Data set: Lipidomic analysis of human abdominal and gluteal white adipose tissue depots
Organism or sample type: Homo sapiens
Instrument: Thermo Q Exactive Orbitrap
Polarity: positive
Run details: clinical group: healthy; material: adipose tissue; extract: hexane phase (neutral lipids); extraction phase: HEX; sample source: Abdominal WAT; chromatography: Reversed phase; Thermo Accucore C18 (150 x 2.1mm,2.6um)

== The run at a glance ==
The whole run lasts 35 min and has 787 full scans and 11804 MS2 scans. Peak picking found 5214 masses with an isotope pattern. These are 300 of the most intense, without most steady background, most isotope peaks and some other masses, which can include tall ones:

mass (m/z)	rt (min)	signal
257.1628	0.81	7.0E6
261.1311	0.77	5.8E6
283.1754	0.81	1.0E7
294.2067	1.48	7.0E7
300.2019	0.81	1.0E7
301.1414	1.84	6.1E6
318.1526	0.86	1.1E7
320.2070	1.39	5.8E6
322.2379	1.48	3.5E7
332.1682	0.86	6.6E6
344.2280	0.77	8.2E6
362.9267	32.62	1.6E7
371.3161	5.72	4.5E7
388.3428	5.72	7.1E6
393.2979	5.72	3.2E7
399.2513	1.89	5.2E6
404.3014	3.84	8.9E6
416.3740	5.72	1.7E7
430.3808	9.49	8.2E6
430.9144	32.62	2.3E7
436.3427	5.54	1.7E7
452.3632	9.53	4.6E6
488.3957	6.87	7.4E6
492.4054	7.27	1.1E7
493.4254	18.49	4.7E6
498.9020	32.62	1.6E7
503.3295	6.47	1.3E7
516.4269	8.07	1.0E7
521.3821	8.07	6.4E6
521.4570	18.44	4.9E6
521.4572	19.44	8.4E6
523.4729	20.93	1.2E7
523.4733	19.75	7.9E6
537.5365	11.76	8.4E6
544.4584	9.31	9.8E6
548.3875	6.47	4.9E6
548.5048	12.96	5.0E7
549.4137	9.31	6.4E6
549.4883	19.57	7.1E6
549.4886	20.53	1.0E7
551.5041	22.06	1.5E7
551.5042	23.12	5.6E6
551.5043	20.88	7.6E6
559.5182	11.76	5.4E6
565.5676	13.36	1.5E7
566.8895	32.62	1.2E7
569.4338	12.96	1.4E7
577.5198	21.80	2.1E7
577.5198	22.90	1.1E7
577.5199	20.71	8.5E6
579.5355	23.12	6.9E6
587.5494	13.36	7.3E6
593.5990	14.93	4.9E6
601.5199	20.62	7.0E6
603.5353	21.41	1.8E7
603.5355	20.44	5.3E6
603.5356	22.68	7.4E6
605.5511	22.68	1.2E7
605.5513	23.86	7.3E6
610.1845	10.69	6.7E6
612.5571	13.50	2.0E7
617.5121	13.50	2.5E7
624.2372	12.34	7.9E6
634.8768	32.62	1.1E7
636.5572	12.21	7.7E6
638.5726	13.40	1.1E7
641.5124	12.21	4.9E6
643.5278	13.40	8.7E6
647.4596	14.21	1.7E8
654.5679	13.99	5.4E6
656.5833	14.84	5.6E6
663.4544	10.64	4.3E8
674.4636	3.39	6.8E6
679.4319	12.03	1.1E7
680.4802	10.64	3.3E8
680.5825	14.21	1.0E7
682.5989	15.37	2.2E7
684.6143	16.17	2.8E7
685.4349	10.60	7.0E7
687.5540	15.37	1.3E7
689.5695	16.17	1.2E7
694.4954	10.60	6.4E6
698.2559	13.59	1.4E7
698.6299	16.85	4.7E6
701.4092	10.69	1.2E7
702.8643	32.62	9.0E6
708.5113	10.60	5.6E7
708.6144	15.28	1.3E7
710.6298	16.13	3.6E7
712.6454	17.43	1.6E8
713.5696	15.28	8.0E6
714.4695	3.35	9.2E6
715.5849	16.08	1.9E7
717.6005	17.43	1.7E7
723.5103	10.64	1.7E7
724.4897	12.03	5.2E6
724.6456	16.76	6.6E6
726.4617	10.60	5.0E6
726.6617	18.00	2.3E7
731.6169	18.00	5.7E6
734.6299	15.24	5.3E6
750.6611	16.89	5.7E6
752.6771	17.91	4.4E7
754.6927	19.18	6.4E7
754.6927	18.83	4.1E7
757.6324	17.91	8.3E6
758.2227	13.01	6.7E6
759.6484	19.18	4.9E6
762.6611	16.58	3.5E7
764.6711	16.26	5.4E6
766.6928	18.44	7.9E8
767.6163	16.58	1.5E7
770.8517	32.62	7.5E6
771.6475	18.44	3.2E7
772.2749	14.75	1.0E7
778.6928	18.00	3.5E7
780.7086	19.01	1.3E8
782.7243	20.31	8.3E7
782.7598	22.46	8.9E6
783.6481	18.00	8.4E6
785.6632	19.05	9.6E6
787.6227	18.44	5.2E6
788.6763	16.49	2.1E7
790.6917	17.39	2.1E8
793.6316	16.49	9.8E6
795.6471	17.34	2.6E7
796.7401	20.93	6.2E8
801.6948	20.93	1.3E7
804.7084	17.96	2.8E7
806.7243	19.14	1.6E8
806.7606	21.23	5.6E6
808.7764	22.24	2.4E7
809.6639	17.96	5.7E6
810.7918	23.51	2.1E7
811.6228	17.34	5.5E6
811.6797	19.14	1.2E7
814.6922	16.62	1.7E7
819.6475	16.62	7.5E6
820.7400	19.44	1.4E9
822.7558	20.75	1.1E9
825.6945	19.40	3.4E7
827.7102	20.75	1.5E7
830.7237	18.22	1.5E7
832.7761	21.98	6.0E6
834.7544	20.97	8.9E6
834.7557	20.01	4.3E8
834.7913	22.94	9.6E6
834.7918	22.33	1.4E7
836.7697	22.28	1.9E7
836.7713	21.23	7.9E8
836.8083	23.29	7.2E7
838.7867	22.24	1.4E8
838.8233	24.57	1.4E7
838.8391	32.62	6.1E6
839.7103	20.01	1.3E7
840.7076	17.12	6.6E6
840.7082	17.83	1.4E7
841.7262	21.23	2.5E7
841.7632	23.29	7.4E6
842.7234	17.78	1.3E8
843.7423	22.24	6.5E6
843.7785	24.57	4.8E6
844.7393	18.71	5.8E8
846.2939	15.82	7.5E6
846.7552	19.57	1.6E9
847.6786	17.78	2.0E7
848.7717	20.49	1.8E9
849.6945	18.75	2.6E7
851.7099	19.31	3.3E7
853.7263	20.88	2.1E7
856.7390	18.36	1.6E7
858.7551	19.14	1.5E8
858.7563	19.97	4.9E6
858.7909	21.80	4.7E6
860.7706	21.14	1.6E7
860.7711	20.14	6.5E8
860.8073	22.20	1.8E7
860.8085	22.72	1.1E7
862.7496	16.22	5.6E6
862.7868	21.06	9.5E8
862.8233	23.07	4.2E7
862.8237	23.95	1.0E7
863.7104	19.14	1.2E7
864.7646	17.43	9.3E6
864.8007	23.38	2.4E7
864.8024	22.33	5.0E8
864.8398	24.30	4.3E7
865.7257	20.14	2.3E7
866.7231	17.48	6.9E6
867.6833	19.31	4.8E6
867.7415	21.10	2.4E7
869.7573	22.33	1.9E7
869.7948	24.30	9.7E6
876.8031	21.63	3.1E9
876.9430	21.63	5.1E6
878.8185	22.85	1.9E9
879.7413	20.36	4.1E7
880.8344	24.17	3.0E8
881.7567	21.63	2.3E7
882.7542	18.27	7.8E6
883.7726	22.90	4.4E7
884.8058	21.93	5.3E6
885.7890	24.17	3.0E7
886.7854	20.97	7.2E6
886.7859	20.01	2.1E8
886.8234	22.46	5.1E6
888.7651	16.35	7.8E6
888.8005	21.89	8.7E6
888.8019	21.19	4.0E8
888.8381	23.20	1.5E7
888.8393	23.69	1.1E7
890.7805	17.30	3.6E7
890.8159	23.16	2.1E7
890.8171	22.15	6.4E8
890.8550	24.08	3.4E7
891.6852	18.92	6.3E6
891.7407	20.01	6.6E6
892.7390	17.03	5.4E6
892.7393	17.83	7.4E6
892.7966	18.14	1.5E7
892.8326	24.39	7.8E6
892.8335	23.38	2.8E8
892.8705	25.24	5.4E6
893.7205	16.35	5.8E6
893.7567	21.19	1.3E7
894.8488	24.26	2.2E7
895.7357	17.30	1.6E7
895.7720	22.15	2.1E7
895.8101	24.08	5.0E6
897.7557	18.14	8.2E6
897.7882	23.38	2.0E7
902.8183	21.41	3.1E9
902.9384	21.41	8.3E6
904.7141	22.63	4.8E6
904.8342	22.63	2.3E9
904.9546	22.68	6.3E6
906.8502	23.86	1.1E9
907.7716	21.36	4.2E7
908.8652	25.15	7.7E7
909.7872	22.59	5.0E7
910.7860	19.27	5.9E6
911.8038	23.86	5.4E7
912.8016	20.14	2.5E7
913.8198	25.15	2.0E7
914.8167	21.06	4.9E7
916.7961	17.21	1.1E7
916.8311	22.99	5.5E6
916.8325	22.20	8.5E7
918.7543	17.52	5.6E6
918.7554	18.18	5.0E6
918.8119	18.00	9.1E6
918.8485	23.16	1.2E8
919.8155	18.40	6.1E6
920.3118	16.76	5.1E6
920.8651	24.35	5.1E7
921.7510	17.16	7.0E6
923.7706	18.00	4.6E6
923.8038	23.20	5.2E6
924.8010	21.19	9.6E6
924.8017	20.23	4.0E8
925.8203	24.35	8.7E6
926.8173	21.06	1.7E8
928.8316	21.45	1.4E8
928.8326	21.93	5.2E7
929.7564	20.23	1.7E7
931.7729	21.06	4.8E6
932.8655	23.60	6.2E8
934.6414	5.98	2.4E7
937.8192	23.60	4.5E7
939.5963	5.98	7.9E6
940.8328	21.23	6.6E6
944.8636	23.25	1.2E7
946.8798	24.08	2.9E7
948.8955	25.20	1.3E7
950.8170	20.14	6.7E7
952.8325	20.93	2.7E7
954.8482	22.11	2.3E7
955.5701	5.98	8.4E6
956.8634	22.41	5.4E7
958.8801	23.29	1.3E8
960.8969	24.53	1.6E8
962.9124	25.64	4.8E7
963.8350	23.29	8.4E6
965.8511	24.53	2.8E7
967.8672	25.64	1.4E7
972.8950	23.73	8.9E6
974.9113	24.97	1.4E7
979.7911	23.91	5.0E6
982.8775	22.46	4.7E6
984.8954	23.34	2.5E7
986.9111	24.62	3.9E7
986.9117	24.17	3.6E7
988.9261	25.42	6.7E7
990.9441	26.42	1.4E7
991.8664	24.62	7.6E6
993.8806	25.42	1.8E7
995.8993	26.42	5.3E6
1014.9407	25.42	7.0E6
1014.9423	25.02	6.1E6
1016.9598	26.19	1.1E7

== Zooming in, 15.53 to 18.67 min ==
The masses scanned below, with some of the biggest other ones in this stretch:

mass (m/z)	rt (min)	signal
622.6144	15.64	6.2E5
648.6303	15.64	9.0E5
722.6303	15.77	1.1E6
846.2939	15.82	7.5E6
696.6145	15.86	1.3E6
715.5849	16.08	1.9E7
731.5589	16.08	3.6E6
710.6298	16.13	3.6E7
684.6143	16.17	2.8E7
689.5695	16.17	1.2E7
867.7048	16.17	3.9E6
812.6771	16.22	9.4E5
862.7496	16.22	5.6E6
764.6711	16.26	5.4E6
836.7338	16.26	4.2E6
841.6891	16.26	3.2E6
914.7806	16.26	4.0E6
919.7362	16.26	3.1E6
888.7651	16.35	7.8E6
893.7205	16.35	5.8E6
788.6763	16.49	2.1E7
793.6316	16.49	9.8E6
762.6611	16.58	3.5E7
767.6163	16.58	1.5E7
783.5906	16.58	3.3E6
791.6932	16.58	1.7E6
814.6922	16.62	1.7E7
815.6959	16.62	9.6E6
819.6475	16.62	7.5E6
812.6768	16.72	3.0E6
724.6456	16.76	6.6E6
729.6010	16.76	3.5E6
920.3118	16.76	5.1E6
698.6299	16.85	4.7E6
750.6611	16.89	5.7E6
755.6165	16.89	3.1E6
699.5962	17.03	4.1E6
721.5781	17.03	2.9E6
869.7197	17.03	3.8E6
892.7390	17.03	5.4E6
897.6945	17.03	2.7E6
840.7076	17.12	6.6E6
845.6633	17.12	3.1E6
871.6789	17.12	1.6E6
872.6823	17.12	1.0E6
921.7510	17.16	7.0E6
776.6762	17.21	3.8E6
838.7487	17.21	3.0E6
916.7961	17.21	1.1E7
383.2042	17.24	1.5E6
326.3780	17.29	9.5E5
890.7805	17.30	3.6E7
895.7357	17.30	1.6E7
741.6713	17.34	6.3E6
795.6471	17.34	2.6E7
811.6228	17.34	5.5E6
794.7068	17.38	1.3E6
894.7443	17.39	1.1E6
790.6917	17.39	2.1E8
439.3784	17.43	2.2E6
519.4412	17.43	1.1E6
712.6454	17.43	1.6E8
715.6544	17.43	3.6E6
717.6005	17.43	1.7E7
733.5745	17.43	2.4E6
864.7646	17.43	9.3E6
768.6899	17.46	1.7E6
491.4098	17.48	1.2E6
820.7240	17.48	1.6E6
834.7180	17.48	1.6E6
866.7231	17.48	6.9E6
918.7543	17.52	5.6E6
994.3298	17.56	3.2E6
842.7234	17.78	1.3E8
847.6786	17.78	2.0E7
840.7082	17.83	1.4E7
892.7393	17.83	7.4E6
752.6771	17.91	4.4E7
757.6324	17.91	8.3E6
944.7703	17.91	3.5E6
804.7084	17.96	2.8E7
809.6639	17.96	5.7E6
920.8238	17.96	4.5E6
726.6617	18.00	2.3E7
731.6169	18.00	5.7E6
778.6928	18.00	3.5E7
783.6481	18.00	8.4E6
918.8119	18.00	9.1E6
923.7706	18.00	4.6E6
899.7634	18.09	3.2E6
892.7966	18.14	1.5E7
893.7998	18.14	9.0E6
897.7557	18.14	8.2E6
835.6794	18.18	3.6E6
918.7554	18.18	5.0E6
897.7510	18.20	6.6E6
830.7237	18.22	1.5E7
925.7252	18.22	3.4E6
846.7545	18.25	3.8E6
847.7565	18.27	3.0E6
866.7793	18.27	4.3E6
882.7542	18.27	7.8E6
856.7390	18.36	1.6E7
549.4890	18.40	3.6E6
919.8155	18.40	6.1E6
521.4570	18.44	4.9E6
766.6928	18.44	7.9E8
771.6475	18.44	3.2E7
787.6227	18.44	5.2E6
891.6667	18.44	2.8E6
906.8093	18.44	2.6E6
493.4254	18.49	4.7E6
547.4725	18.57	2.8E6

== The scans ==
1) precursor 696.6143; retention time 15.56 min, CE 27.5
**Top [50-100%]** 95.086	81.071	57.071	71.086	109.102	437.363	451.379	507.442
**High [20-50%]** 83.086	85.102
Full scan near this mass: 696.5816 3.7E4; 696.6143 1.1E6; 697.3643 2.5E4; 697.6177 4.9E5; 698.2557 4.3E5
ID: [M+NH4]+ of TG 39:1, C42H78O6 (rule-based lipid annotation).
Peak assignments: m/z 507.442 C32H59O4+ loss of C10H23NO2; m/z 451.379 C28H51O4+; m/z 437.363 C27H49O4+; m/z 109.102 C8H13+; m/z 95.086 C7H11+; m/z 85.102 C6H13+; m/z 83.086 C6H11+; m/z 81.071 C6H9+; m/z 71.086 C5H11+; m/z 57.071 C4H9+

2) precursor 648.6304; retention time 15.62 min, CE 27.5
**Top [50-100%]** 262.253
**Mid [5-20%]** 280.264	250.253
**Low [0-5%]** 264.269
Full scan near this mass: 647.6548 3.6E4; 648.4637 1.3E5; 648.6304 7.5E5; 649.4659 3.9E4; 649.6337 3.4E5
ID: C42H82NO3+; most likely C42H81NO3 as [M+H]+. No structure assigned. Estimated probability 0.98.
Peak assignments: m/z 280.264 C18H34NO+; m/z 262.253 C18H32N+; m/z 250.253 C17H32N+

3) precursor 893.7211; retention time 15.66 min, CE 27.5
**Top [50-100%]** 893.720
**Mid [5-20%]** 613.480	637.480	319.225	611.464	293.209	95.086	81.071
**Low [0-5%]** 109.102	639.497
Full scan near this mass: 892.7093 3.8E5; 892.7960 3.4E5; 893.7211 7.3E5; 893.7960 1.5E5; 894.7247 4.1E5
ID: Composition C55H98NaO7+; not identified further. Estimated probability 0.94. Class: Glycerolipids.
Peak assignments: m/z 893.720 C55H98NaO7+ precursor; m/z 639.497 C39H68NaO5+; m/z 319.225 C18H32NaO3+; m/z 293.209 C16H30NaO3+; m/z 109.102 C8H13+; m/z 95.086 C7H11+; m/z 81.071 C6H9+

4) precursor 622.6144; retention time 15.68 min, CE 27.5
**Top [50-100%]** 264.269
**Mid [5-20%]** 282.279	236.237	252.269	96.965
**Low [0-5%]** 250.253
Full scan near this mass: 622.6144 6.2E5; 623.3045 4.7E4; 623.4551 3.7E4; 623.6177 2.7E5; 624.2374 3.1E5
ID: [M+H]+ of Cer 18:1;O2/22:0, C40H79NO3 (rule-based lipid annotation). Double-bond positions are not determined.
Peak assignments: m/z 282.279 C18H36NO+; m/z 252.269 C17H34N+; m/z 236.237 C16H30N+

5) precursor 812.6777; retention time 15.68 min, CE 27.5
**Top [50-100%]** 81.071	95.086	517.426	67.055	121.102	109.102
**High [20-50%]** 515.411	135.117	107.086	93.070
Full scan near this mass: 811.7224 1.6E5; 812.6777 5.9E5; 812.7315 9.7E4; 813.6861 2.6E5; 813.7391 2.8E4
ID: triacylglycerol; TG 48:6; C51H86O6; [M+NH4]+.
Peak assignments: m/z 517.426 C33H57O4+; m/z 515.411 C33H55O4+; m/z 109.102 C8H13+; m/z 107.086 C8H11+; m/z 95.086 C7H11+; m/z 93.070 C7H9+; m/z 81.071 C6H9+; m/z 67.055 C5H7+

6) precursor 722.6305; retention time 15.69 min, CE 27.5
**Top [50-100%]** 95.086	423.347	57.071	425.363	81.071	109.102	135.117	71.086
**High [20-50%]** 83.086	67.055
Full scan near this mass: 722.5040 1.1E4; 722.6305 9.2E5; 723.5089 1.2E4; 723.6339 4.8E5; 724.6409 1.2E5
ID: Level 3: TG 41:2 | C44H80O6 | [M+NH4]+.
Peak assignments: m/z 423.347 C26H47O4+; m/z 109.102 C8H13+; m/z 95.086 C7H11+; m/z 83.086 C6H11+; m/z 81.071 C6H9+; m/z 71.086 C5H11+; m/z 67.055 C5H7+; m/z 57.071 C4H9+

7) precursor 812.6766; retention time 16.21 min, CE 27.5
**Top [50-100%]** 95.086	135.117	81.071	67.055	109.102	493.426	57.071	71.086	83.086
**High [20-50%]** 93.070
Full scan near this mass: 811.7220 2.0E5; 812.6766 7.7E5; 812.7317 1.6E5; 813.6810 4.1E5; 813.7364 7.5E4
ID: C51H90NO6+; most likely C51H86O6 as [M+NH4]+. No structure assigned. Estimated probability 0.92. Class: Glycerolipids.
Peak assignments: m/z 493.426 C31H57O4+; m/z 109.102 C8H13+; m/z 95.086 C7H11+; m/z 93.070 C7H9+; m/z 83.086 C6H11+; m/z 81.071 C6H9+; m/z 71.086 C5H11+; m/z 67.055 C5H7+; m/z 57.071 C4H9+

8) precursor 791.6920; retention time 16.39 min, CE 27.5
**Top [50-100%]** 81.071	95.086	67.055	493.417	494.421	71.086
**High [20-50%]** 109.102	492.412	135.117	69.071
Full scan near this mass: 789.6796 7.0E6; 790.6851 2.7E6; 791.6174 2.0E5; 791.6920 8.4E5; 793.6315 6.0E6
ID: Low-mass fragments fit 109.102 C8H13+, 95.086 C7H11+, 81.071 C6H9+, 71.086 C5H11+, 69.071 C5H9+, 67.055 C5H7+.

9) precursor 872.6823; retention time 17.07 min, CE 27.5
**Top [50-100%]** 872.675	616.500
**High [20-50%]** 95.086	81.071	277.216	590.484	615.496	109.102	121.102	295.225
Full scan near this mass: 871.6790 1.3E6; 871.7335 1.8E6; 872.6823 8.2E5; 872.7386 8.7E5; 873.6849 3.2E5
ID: Best ion formula, uncertain: C55H92NaO6+. Estimated probability 0.87. Class: Glycerolipids. The selected precursor is its M+1 isotope peak. The spectrum may be mixed.

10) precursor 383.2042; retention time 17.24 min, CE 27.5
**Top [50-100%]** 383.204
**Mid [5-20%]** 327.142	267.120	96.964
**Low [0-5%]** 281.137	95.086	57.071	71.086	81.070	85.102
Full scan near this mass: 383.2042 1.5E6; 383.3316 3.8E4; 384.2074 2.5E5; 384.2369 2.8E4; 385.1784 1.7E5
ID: Likely Tributyl citrate, CCCCOC(=O)CC(O)(CC(=O)OCCCC)C(=O)OCCCC (C18H32O7, [M+Na]+). Estimated probability 0.87. Class: Carboxylic acids and derivatives.
Peak assignments: m/z 383.204 C18H32NaO7+ precursor; m/z 327.142 C14H24NaO7+ loss of C4H8; m/z 281.137 C13H22NaO5+ loss of C5H10O2; m/z 95.086 C7H11+; m/z 85.102 C6H13+; m/z 81.070 C6H9+; m/z 71.086 C5H11+; m/z 57.071 C4H9+
Ranked candidates for C18H32O7 [M+Na]+: 87% Tributyl citrate, CCCCOC(=O)CC(O)(CC(=O)OCCCC)C(=O)OCCCC; 6% tris(2-methylpropyl) 2-hydroxypropane-1,2,3-tricarboxylate, CC(C)COC(=O)CC(O)(CC(=O)OCC(C)C)C(=O)OCC(C)C; 7% other

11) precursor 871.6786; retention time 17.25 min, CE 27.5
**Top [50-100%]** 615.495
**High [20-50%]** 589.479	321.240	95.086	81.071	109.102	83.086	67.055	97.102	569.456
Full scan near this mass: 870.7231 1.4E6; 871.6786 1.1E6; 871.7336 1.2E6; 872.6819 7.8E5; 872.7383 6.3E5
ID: Best ion formula, uncertain: C55H92NaO6+. Estimated probability 0.74. Class: Glycerolipids. The spectrum may be mixed.
Peak assignments: m/z 569.456 C35H62NaO4+; m/z 321.240 C18H34NaO3+; m/z 109.102 C8H13+; m/z 97.102 C7H13+; m/z 95.086 C7H11+; m/z 83.086 C6H11+; m/z 81.071 C6H9+; m/z 67.055 C5H7+

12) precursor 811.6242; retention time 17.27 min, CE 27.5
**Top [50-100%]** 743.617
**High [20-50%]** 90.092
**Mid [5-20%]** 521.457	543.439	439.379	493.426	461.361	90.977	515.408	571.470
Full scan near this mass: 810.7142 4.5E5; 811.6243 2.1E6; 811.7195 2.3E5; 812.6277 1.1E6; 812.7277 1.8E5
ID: Composition C49H88KO6+; not identified further. This ion alone may not settle the call.

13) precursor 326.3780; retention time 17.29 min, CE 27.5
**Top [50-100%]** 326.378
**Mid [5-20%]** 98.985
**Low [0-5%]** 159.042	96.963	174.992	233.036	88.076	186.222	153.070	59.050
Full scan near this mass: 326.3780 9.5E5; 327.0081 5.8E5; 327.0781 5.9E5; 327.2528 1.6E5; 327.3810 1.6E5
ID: Best ion formula, uncertain: C22H48N+.

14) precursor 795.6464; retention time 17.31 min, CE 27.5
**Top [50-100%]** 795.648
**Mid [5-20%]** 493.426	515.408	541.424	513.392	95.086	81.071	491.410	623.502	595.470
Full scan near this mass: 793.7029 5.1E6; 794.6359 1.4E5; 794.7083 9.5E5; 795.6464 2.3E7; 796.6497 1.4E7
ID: Elutes with scan 12, and together they fit one molecule, C49H88O6, as [M+K]+ there and [M+Na]+ here. So this ion is probably C49H88NaO6+.
Peak assignments: m/z 795.648 C49H88NaO6+ precursor; m/z 623.502 C39H68NaO4+ loss of C10H20O2; m/z 595.470 C37H64NaO4+; m/z 541.424 C33H58NaO4+; m/z 515.408 C31H56NaO4+; m/z 513.392 C31H54NaO4+; m/z 95.086 C7H11+; m/z 81.071 C6H9+

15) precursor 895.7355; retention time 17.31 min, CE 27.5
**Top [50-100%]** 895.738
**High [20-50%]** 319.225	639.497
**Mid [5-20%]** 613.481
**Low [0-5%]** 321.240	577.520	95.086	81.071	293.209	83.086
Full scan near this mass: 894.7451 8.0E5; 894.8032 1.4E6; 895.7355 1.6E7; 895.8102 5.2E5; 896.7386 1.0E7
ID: Best ion formula, uncertain: C55H100NaO7+.
Peak assignments: m/z 895.738 C55H100NaO7+ precursor; m/z 639.497 C39H68NaO5+; m/z 613.481 C37H66NaO5+; m/z 321.240 C18H34NaO3+; m/z 319.225 C18H32NaO3+; m/z 293.209 C16H30NaO3+; m/z 95.086 C7H11+; m/z 83.086 C6H11+; m/z 81.071 C6H9+

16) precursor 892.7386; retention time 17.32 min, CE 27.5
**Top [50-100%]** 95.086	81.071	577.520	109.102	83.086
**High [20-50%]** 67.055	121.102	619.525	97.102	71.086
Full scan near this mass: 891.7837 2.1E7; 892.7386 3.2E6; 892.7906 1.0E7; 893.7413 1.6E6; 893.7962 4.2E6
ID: Composition C57H98NO6+; not identified further. Estimated probability 1.00. Class: Glycerolipids.
Peak assignments: m/z 577.520 C37H69O4+; m/z 109.102 C8H13+; m/z 97.102 C7H13+; m/z 95.086 C7H11+; m/z 83.086 C6H11+; m/z 81.071 C6H9+; m/z 71.086 C5H11+; m/z 67.055 C5H7+

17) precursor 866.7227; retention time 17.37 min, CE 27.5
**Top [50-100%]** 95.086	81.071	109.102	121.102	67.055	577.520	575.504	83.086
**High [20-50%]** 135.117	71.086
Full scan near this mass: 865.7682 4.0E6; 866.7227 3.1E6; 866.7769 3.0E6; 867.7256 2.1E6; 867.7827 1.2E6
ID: Composition C55H96NO6+; not identified further. Estimated probability 0.99. Class: Glycerolipids.
Peak assignments: m/z 577.520 C37H69O4+; m/z 575.504 C37H67O4+; m/z 109.102 C8H13+; m/z 95.086 C7H11+; m/z 83.086 C6H11+; m/z 81.071 C6H9+; m/z 71.086 C5H11+; m/z 67.055 C5H7+

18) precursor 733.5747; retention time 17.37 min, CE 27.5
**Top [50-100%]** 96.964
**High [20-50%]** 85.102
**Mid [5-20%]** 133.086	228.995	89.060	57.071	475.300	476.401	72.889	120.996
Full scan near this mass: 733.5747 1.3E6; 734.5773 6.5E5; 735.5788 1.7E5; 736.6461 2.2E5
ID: Composition C43H82KO6+; not identified further. This ion alone may not settle the call. Much of the strong signal is not assigned to this ion.

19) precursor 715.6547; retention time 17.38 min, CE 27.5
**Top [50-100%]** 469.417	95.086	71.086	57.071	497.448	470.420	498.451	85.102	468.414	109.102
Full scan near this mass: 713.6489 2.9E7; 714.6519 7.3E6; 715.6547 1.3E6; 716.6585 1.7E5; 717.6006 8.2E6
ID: Low-mass fragments fit 109.102 C8H13+, 95.086 C7H11+, 85.102 C6H13+, 71.086 C5H11+, 57.071 C4H9+.

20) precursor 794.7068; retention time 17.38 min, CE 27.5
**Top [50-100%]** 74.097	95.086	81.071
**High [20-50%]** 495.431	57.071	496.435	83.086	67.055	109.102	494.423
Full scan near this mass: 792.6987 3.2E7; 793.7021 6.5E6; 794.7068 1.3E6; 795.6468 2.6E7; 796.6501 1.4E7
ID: Low-mass fragments fit 109.102 C8H13+, 95.086 C7H11+, 83.086 C6H11+, 81.071 C6H9+, 74.097 C4H12N+, 67.055 C5H7+, 57.071 C4H9+.

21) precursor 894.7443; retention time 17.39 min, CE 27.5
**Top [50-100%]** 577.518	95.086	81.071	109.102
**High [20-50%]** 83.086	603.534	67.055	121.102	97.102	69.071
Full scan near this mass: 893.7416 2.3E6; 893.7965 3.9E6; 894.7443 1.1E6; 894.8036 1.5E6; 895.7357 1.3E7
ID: Best ion formula, uncertain: C57H98NO6+. The selected precursor is its M+2 isotope peak. Estimated probability 0.68. The spectrum may be mixed.

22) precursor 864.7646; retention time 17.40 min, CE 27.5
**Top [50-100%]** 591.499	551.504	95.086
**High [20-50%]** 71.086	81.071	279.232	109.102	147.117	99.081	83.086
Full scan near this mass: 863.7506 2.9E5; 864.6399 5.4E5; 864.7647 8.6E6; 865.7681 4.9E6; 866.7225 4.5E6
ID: Composition C53H102NO7+; not identified further. Estimated probability 0.96. Class: Glycerolipids.
Peak assignments: m/z 591.499 C37H67O5+; m/z 551.504 C35H67O4+; m/z 147.117 C11H15+; m/z 109.102 C8H13+; m/z 99.081 C6H11O+; m/z 95.086 C7H11+; m/z 83.086 C6H11+; m/z 81.071 C6H9+; m/z 71.086 C5H11+

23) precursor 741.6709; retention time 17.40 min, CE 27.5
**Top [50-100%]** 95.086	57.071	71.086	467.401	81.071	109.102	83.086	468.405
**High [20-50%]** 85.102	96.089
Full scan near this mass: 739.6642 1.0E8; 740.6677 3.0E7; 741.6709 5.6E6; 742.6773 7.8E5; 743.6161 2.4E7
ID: Best ion formula, uncertain: C44H89N2O6+. This ion alone may not settle the call. Estimated probability 0.81.
Peak assignments: m/z 468.405 C28H54NO4+; m/z 109.102 C8H13+; m/z 95.086 C7H11+; m/z 85.102 C6H13+; m/z 83.086 C6H11+; m/z 81.071 C6H9+; m/z 71.086 C5H11+; m/z 57.071 C4H9+

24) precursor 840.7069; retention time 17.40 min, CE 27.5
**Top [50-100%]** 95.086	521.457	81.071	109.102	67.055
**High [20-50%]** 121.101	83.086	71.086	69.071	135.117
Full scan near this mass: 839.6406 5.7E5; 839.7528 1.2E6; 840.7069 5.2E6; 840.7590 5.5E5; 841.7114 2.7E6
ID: C53H94NO6+; most likely C53H90O6 as [M+NH4]+. No structure assigned. Estimated probability 0.98. Class: Glycerolipids.
Peak assignments: m/z 521.457 C33H61O4+; m/z 109.102 C8H13+; m/z 95.086 C7H11+; m/z 83.086 C6H11+; m/z 81.071 C6H9+; m/z 71.086 C5H11+; m/z 69.071 C5H9+; m/z 67.055 C5H7+

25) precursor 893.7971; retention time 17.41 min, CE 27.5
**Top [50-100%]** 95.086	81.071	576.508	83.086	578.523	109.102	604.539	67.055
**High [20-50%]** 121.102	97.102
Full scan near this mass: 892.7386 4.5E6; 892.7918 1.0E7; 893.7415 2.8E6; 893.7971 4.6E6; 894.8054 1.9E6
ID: Low-mass fragments fit 109.102 C8H13+, 97.102 C7H13+, 95.086 C7H11+, 83.086 C6H11+, 81.071 C6H9+, 67.055 C5H7+.

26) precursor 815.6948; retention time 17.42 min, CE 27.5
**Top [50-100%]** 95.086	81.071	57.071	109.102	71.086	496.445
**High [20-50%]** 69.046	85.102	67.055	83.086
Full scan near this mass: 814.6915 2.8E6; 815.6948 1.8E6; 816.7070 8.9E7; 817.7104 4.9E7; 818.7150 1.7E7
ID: Best ion formula, uncertain: C51H92NO6+.

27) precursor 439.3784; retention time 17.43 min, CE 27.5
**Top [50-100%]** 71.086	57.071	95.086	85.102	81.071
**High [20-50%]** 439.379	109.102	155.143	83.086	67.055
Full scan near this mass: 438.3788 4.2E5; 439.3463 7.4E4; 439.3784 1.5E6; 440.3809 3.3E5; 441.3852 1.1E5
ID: Composition C27H51O4+; not identified further. Estimated probability 0.98. Class: Glycerolipids.
Peak assignments: m/z 439.379 C27H51O4+ precursor; m/z 155.143 C10H19O+; m/z 109.102 C8H13+; m/z 95.086 C7H11+; m/z 85.102 C6H13+; m/z 83.086 C6H11+; m/z 81.071 C6H9+; m/z 71.086 C5H11+; m/z 67.055 C5H7+; m/z 57.071 C4H9+

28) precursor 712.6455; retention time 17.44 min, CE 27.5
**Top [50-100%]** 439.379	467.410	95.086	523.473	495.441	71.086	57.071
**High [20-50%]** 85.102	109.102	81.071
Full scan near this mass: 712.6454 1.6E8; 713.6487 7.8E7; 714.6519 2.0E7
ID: Elutes with scan 18, and the two masses fit one molecule, C43H82O6, as [M+K]+ there and [M+NH4]+ here. Level 3: TG 40:0 | C43H82O6 | [M+NH4]+.
Peak assignments: m/z 523.473 C33H63O4+ loss of C10H23NO2; m/z 495.441 C31H59O4+; m/z 467.410 C29H55O4+; m/z 439.379 C27H51O4+; m/z 109.102 C8H13+; m/z 95.086 C7H11+; m/z 85.102 C6H13+; m/z 81.071 C6H9+; m/z 71.086 C5H11+; m/z 57.071 C4H9+

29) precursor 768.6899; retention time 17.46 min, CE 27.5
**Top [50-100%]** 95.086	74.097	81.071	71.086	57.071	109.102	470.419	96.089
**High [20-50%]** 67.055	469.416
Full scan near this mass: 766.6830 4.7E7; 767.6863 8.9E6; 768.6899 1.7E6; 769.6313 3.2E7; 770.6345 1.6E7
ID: Low-mass fragments fit 109.102 C8H13+, 95.086 C7H11+, 81.071 C6H9+, 74.097 C4H12N+, 71.086 C5H11+, 67.055 C5H7+, 57.071 C4H9+.

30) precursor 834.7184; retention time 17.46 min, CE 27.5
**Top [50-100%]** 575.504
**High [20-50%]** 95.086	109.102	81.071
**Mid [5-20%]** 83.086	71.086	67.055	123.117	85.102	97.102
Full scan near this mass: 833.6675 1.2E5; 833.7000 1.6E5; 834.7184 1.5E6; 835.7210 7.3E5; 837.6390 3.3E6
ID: Low-mass fragments fit 109.102 C8H13+, 97.102 C7H13+, 95.086 C7H11+, 85.102 C6H13+, 83.086 C6H11+, 81.071 C6H9+, 71.086 C5H11+, 67.055 C5H7+.

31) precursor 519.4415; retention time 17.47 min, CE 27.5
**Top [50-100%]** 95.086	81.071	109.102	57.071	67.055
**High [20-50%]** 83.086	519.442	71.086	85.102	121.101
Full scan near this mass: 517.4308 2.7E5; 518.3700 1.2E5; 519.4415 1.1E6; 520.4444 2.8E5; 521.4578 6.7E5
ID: Best ion formula, uncertain: C33H59O4+. A better scan would help confirm this. Estimated probability 0.75.
Peak assignments: m/z 519.442 C33H59O4+ precursor; m/z 109.102 C8H13+; m/z 95.086 C7H11+; m/z 85.102 C6H13+; m/z 83.086 C6H11+; m/z 81.071 C6H9+; m/z 71.086 C5H11+; m/z 67.055 C5H7+; m/z 57.071 C4H9+

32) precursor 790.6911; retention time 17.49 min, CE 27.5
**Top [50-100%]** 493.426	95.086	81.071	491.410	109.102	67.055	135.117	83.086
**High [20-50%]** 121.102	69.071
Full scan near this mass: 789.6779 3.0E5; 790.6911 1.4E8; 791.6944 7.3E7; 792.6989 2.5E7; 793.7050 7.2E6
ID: Appears at about the same time as scan 14, and together they fit one molecule, C49H88O6, as [M+Na]+ there and [M+NH4]+ here. triacylglycerol; TG 46:3; C49H88O6; [M+NH4]+. Only the total of carbons and double bonds is known.
Peak assignments: m/z 493.426 C31H57O4+; m/z 491.410 C31H55O4+; m/z 109.102 C8H13+; m/z 95.086 C7H11+; m/z 83.086 C6H11+; m/z 81.071 C6H9+; m/z 69.071 C5H9+; m/z 67.055 C5H7+

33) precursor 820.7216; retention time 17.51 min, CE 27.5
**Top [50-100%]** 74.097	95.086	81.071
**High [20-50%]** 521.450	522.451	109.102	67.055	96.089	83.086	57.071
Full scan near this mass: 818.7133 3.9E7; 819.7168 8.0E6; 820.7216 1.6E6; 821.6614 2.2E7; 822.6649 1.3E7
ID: Low-mass fragments fit 109.102 C8H13+, 95.086 C7H11+, 83.086 C6H11+, 81.071 C6H9+, 74.097 C4H12N+, 67.055 C5H7+.

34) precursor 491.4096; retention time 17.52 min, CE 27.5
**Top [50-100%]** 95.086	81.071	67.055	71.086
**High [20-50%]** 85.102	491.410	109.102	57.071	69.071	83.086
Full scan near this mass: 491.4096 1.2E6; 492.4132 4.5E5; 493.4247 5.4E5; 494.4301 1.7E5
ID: Elutes with scan 32, whose fragments include this mass, so it may be a piece formed before the scan. Going by this scan only: Composition C31H55O4+; not identified further. Estimated probability 1.00.
Peak assignments: m/z 491.410 C31H55O4+ precursor; m/z 109.102 C8H13+; m/z 95.086 C7H11+; m/z 85.102 C6H13+; m/z 83.086 C6H11+; m/z 81.071 C6H9+; m/z 71.086 C5H11+; m/z 69.071 C5H9+; m/z 67.055 C5H7+; m/z 57.071 C4H9+

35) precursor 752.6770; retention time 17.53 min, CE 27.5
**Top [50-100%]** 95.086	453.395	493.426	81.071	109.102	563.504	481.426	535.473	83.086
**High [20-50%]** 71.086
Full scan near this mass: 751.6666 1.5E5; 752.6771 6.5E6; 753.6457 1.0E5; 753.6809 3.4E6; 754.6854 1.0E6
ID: Lipid: TG 43:1 (C46H86O6, [M+NH4]+). Only the total of carbons and double bonds is known.
Peak assignments: m/z 563.504 C36H67O4+ loss of C10H23NO2; m/z 535.473 C34H63O4+; m/z 493.426 C31H57O4+; m/z 481.426 C30H57O4+; m/z 453.395 C28H53O4+; m/z 109.102 C8H13+; m/z 95.086 C7H11+; m/z 83.086 C6H11+; m/z 81.071 C6H9+; m/z 71.086 C5H11+

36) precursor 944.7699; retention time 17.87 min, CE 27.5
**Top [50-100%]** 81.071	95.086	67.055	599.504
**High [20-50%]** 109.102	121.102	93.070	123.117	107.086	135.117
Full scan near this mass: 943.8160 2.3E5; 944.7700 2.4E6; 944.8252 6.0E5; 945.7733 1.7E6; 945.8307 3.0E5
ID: C61H102NO6+; most likely C61H98O6 as [M+NH4]+. No structure assigned. Estimated probability 0.95. Class: Glycerolipids.
Peak assignments: m/z 599.504 C39H67O4+; m/z 109.102 C8H13+; m/z 107.086 C8H11+; m/z 95.086 C7H11+; m/z 93.070 C7H9+; m/z 81.071 C6H9+; m/z 67.055 C5H7+

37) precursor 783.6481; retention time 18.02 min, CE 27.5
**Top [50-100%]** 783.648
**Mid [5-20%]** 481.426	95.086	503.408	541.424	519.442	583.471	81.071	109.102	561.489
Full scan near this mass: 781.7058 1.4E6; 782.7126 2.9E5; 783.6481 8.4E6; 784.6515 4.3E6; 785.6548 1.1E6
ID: C48H88NaO6+; most likely C48H88O6 as [M+Na]+. No structure assigned. Estimated probability 0.96. Class: Glycerolipids.
Peak assignments: m/z 783.648 C48H88NaO6+ precursor; m/z 583.471 C36H64NaO4+; m/z 541.424 C33H58NaO4+; m/z 503.408 C30H56NaO4+; m/z 109.102 C8H13+; m/z 95.086 C7H11+; m/z 81.071 C6H9+

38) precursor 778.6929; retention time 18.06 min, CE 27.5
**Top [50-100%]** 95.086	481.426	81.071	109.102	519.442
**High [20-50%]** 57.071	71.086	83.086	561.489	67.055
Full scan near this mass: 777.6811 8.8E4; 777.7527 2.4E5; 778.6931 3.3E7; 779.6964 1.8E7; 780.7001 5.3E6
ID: Elutes with scan 37, and the two masses fit one molecule, C48H88O6, as [M+Na]+ there and [M+NH4]+ here. Level 3: TG 45:2 | C48H88O6 | [M+NH4]+.
Peak assignments: m/z 561.489 C36H65O4+; m/z 519.442 C33H59O4+; m/z 481.426 C30H57O4+; m/z 109.102 C8H13+; m/z 95.086 C7H11+; m/z 83.086 C6H11+; m/z 81.071 C6H9+; m/z 71.086 C5H11+; m/z 67.055 C5H7+; m/z 57.071 C4H9+

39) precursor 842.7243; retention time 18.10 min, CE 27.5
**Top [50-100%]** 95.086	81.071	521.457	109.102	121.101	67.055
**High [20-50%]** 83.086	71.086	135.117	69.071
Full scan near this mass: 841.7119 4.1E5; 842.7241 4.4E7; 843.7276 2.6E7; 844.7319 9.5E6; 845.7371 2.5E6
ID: Best ion formula, uncertain: C53H96NO6+.
Peak assignments: m/z 521.457 C33H61O4+; m/z 109.102 C8H13+; m/z 95.086 C7H11+; m/z 83.086 C6H11+; m/z 81.071 C6H9+; m/z 71.086 C5H11+; m/z 69.071 C5H9+; m/z 67.055 C5H7+

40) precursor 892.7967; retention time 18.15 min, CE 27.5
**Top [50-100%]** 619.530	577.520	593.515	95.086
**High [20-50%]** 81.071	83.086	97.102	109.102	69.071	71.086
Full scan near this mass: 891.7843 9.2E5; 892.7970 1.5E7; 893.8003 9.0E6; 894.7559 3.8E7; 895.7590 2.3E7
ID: Best ion formula, uncertain: C55H106NO7+.
Peak assignments: m/z 619.530 C39H71O5+; m/z 593.515 C37H69O5+; m/z 577.520 C37H69O4+; m/z 109.102 C8H13+; m/z 97.102 C7H13+; m/z 95.086 C7H11+; m/z 83.086 C6H11+; m/z 81.071 C6H9+; m/z 71.086 C5H11+; m/z 69.071 C5H9+

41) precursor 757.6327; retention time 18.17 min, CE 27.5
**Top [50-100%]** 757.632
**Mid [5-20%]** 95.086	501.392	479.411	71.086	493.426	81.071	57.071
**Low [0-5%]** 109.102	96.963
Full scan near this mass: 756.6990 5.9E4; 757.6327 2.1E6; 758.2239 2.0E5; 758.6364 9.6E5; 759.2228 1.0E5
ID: This mass peaks at the same time as that of scan 35, and together they fit one molecule, C46H86O6, as [M+NH4]+ there and [M+Na]+ here. That would make the ion C46H86NaO6+.
Peak assignments: m/z 757.632 C46H86NaO6+ precursor; m/z 501.392 C30H54NaO4+; m/z 109.102 C8H13+; m/z 95.086 C7H11+; m/z 81.071 C6H9+; m/z 71.086 C5H11+; m/z 57.071 C4H9+

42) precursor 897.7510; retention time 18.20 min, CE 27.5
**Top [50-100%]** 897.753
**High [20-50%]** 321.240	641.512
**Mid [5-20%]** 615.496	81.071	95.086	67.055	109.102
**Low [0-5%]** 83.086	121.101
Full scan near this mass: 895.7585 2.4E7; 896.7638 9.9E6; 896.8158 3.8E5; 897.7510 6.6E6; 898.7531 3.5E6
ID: Best ion formula, uncertain: C55H102NaO7+.
Peak assignments: m/z 897.753 C55H102NaO7+ precursor; m/z 321.240 C18H34NaO3+; m/z 109.102 C8H13+; m/z 95.086 C7H11+; m/z 83.086 C6H11+; m/z 81.071 C6H9+; m/z 67.055 C5H7+

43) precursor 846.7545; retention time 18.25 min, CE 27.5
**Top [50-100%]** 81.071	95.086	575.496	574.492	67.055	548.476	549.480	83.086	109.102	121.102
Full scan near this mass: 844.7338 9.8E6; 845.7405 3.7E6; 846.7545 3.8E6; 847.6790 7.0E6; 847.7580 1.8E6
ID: Best ion formula, uncertain: C53H100NO6+.
Peak assignments: m/z 109.102 C8H13+; m/z 95.086 C7H11+; m/z 83.086 C6H11+; m/z 81.071 C6H9+; m/z 67.055 C5H7+

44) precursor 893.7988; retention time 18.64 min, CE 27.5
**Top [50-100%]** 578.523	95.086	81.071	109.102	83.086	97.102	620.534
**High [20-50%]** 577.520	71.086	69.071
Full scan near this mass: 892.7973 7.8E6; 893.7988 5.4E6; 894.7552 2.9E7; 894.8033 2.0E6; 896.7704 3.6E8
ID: Composition C55H106NO7+; not identified further. The selected precursor is its M+1 isotope peak. Estimated probability 0.92.

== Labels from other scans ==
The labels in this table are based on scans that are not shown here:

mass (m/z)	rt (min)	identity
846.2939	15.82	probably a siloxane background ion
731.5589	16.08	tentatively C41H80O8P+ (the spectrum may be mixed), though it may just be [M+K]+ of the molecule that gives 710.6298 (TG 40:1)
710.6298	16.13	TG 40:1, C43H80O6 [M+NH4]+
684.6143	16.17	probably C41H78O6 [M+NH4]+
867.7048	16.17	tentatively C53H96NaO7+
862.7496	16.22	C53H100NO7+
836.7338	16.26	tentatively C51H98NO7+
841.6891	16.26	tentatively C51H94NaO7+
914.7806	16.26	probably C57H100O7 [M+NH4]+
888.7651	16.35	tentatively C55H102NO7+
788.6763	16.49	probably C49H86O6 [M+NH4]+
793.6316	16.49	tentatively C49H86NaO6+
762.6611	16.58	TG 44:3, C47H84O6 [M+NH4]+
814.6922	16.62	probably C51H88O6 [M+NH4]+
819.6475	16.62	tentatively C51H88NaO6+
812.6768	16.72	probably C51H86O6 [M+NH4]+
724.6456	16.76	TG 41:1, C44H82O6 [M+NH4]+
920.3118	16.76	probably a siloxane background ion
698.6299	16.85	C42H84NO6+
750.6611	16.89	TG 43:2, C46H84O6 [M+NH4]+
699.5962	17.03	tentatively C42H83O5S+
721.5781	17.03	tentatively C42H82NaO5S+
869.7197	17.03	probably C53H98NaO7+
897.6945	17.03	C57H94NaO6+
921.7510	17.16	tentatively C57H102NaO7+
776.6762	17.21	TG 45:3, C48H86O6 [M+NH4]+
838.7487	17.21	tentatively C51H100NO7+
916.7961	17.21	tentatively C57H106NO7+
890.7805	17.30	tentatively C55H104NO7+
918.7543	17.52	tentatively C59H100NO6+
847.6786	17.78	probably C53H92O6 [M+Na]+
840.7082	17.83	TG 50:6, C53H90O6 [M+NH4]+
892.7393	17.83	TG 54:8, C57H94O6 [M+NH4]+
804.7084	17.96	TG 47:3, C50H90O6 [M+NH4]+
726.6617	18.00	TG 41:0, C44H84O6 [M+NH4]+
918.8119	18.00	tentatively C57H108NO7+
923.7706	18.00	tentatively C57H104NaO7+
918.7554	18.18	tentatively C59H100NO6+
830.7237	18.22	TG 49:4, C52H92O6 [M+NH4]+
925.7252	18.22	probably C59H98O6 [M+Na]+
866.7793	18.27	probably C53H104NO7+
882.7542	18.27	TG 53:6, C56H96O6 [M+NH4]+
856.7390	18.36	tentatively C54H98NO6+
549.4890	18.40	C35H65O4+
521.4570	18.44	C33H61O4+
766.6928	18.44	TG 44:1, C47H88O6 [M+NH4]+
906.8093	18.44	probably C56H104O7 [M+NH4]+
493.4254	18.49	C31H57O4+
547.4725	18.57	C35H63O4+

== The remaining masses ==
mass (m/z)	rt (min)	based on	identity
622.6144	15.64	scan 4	Cer 18:1;O2/22:0, C40H79NO3 [M+H]+
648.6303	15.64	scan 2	probably C42H81NO3 [M+H]+
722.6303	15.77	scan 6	TG 41:2, C44H80O6 [M+NH4]+
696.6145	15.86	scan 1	TG 39:1, C42H78O6 [M+NH4]+
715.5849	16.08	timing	probably [M+Na]+ of the molecule that gives 710.6298 (TG 40:1)
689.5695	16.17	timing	probably [M+Na]+ of the molecule that gives 684.6143 (C41H78O6)
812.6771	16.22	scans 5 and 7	TG 48:6, C51H86O6 [M+NH4]+
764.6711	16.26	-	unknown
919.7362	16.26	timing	probably [M+Na]+ of the molecule that gives 914.7806 (C57H100O7)
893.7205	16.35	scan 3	C55H98NaO7+
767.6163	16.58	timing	probably [M+Na]+ of the molecule that gives 762.6611 (TG 44:3)
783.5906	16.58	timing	probably [M+K]+ of the molecule that gives 762.6611 (TG 44:3)
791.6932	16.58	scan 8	unknown
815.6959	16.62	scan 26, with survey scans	probably an isotope peak of 814.6922
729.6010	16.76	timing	probably [M+Na]+ of the molecule that gives 724.6456 (TG 41:1)
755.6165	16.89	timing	probably [M+Na]+ of the molecule that gives 750.6611 (TG 43:2)
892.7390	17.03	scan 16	C57H98NO6+
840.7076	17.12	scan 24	probably C53H90O6 [M+NH4]+
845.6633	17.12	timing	probably [M+Na]+ of the molecule that gives 840.7076 (C53H90O6)
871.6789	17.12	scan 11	tentatively C55H92NaO6+ (the spectrum may be mixed)
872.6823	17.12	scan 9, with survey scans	probably an isotope peak of 871.6789
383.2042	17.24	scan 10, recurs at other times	likely Tributyl citrate, C18H32O7 [M+Na]+, usually a lab contaminant (perhaps background, or a peak's tail)
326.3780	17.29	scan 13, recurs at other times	tentatively C22H48N+ (perhaps background, or a peak's tail)
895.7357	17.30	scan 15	tentatively C55H100NaO7+
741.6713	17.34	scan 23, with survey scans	probably an isotope peak of 738.6611, and not the ion that its scan alone suggests
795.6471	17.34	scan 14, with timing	probably [M+Na]+ of the molecule that gives 790.6917 (TG 46:3)
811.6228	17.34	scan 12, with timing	probably [M+K]+ of the molecule that gives 790.6917 (TG 46:3)
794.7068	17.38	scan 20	unknown
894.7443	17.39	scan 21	perhaps an isotope peak of C57H98NO6+
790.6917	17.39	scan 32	TG 46:3, C49H88O6 [M+NH4]+
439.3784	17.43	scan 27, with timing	C27H51O4+, probably an in-source fragment of the molecule that gives 712.6454 (TG 40:0)
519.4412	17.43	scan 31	tentatively C33H59O4+
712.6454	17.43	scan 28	TG 40:0, C43H82O6 [M+NH4]+
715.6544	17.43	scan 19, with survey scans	probably an isotope peak of 712.6454
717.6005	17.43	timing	probably [M+Na]+ of the molecule that gives 712.6454 (TG 40:0)
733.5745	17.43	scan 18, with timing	probably [M+K]+ of the molecule that gives 712.6454 (TG 40:0)
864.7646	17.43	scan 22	C53H102NO7+
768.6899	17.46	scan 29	unknown
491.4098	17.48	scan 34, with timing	C31H55O4+, probably an in-source fragment of the molecule that gives 790.6917 (TG 46:3)
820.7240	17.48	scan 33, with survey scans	probably an isotope peak of 816.7076
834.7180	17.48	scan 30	unknown
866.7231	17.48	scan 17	C55H96NO6+
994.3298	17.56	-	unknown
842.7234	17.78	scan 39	tentatively C53H96NO6+
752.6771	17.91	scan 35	TG 43:1, C46H86O6 [M+NH4]+
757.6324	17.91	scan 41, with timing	probably [M+Na]+ of the molecule that gives 752.6771 (TG 43:1)
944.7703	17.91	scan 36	probably C61H98O6 [M+NH4]+
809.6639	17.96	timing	probably [M+Na]+ of the molecule that gives 804.7084 (TG 47:3)
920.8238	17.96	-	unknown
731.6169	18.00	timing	probably [M+Na]+ of the molecule that gives 726.6617 (TG 41:0)
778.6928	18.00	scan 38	TG 45:2, C48H88O6 [M+NH4]+
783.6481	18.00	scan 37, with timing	probably [M+Na]+ of the molecule that gives 778.6928 (TG 45:2)
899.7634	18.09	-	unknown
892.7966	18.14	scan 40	tentatively C55H106NO7+
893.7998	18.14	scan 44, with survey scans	probably an isotope peak of 892.7966
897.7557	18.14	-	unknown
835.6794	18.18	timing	probably [M+Na]+ of the molecule that gives 830.7237 (TG 49:4)
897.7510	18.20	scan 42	tentatively C55H102NaO7+
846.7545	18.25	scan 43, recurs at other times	tentatively C53H100NO6+ (perhaps background, or a peak's tail)
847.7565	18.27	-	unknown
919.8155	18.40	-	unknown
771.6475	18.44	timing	probably [M+Na]+ of the molecule that gives 766.6928 (TG 44:1)
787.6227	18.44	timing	probably [M+K]+ of the molecule that gives 766.6928 (TG 44:1)
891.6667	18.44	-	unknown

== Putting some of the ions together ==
- At 16.13 min, 2 masses probably come from one molecule, TG 40:1 (C43H80O6): 710.6298 [M+NH4]+ and 715.5849 [M+Na]+.
- At 16.17 min, 2 masses probably come from one molecule, C41H78O6: 684.6143 [M+NH4]+ and 689.5695 [M+Na]+.
- At 16.26 min, 2 masses probably come from one molecule, C57H100O7: 914.7806 [M+NH4]+ and 919.7362 [M+Na]+.
- At 16.58 min, 3 masses probably come from one molecule, TG 44:3 (C47H84O6): 762.6611 [M+NH4]+, 767.6163 [M+Na]+ and 783.5906 [M+K]+.
- At 16.76 min, 2 masses probably come from one molecule, TG 41:1 (C44H82O6): 724.6456 [M+NH4]+ and 729.6010 [M+Na]+.
- At 16.89 min, 2 masses probably come from one molecule, TG 43:2 (C46H84O6): 750.6611 [M+NH4]+ and 755.6165 [M+Na]+.
- At 17.12 min, 2 masses probably come from one molecule, C53H90O6: 840.7076 [M+NH4]+ and 845.6633 [M+Na]+.
- At 17.39 min, 4 masses probably come from one molecule, TG 46:3 (C49H88O6): 790.6917 [M+NH4]+, 795.6471 [M+Na]+, 811.6228 [M+K]+ and 491.4098 fragment.
- At 17.43 min, 4 masses probably come from one molecule, TG 40:0 (C43H82O6): 712.6454 [M+NH4]+, 717.6005 [M+Na]+, 733.5745 [M+K]+ and 439.3784 fragment.
- At 17.91 min, 2 masses probably come from one molecule, TG 43:1 (C46H86O6): 752.6771 [M+NH4]+ and 757.6324 [M+Na]+.
- At 17.96 min, 2 masses probably come from one molecule, TG 47:3 (C50H90O6): 804.7084 [M+NH4]+ and 809.6639 [M+Na]+.
- At 18.00 min, 2 masses probably come from one molecule, TG 45:2 (C48H88O6): 778.6928 [M+NH4]+ and 783.6481 [M+Na]+.
- At 18.00 min, 2 masses probably come from one molecule, TG 41:0 (C44H84O6): 726.6617 [M+NH4]+ and 731.6169 [M+Na]+.
- At 18.22 min, 2 masses probably come from one molecule, TG 49:4 (C52H92O6): 830.7237 [M+NH4]+ and 835.6794 [M+Na]+.
- At 18.44 min, 3 masses probably come from one molecule, TG 44:1 (C47H88O6): 766.6928 [M+NH4]+, 771.6475 [M+Na]+ and 787.6227 [M+K]+.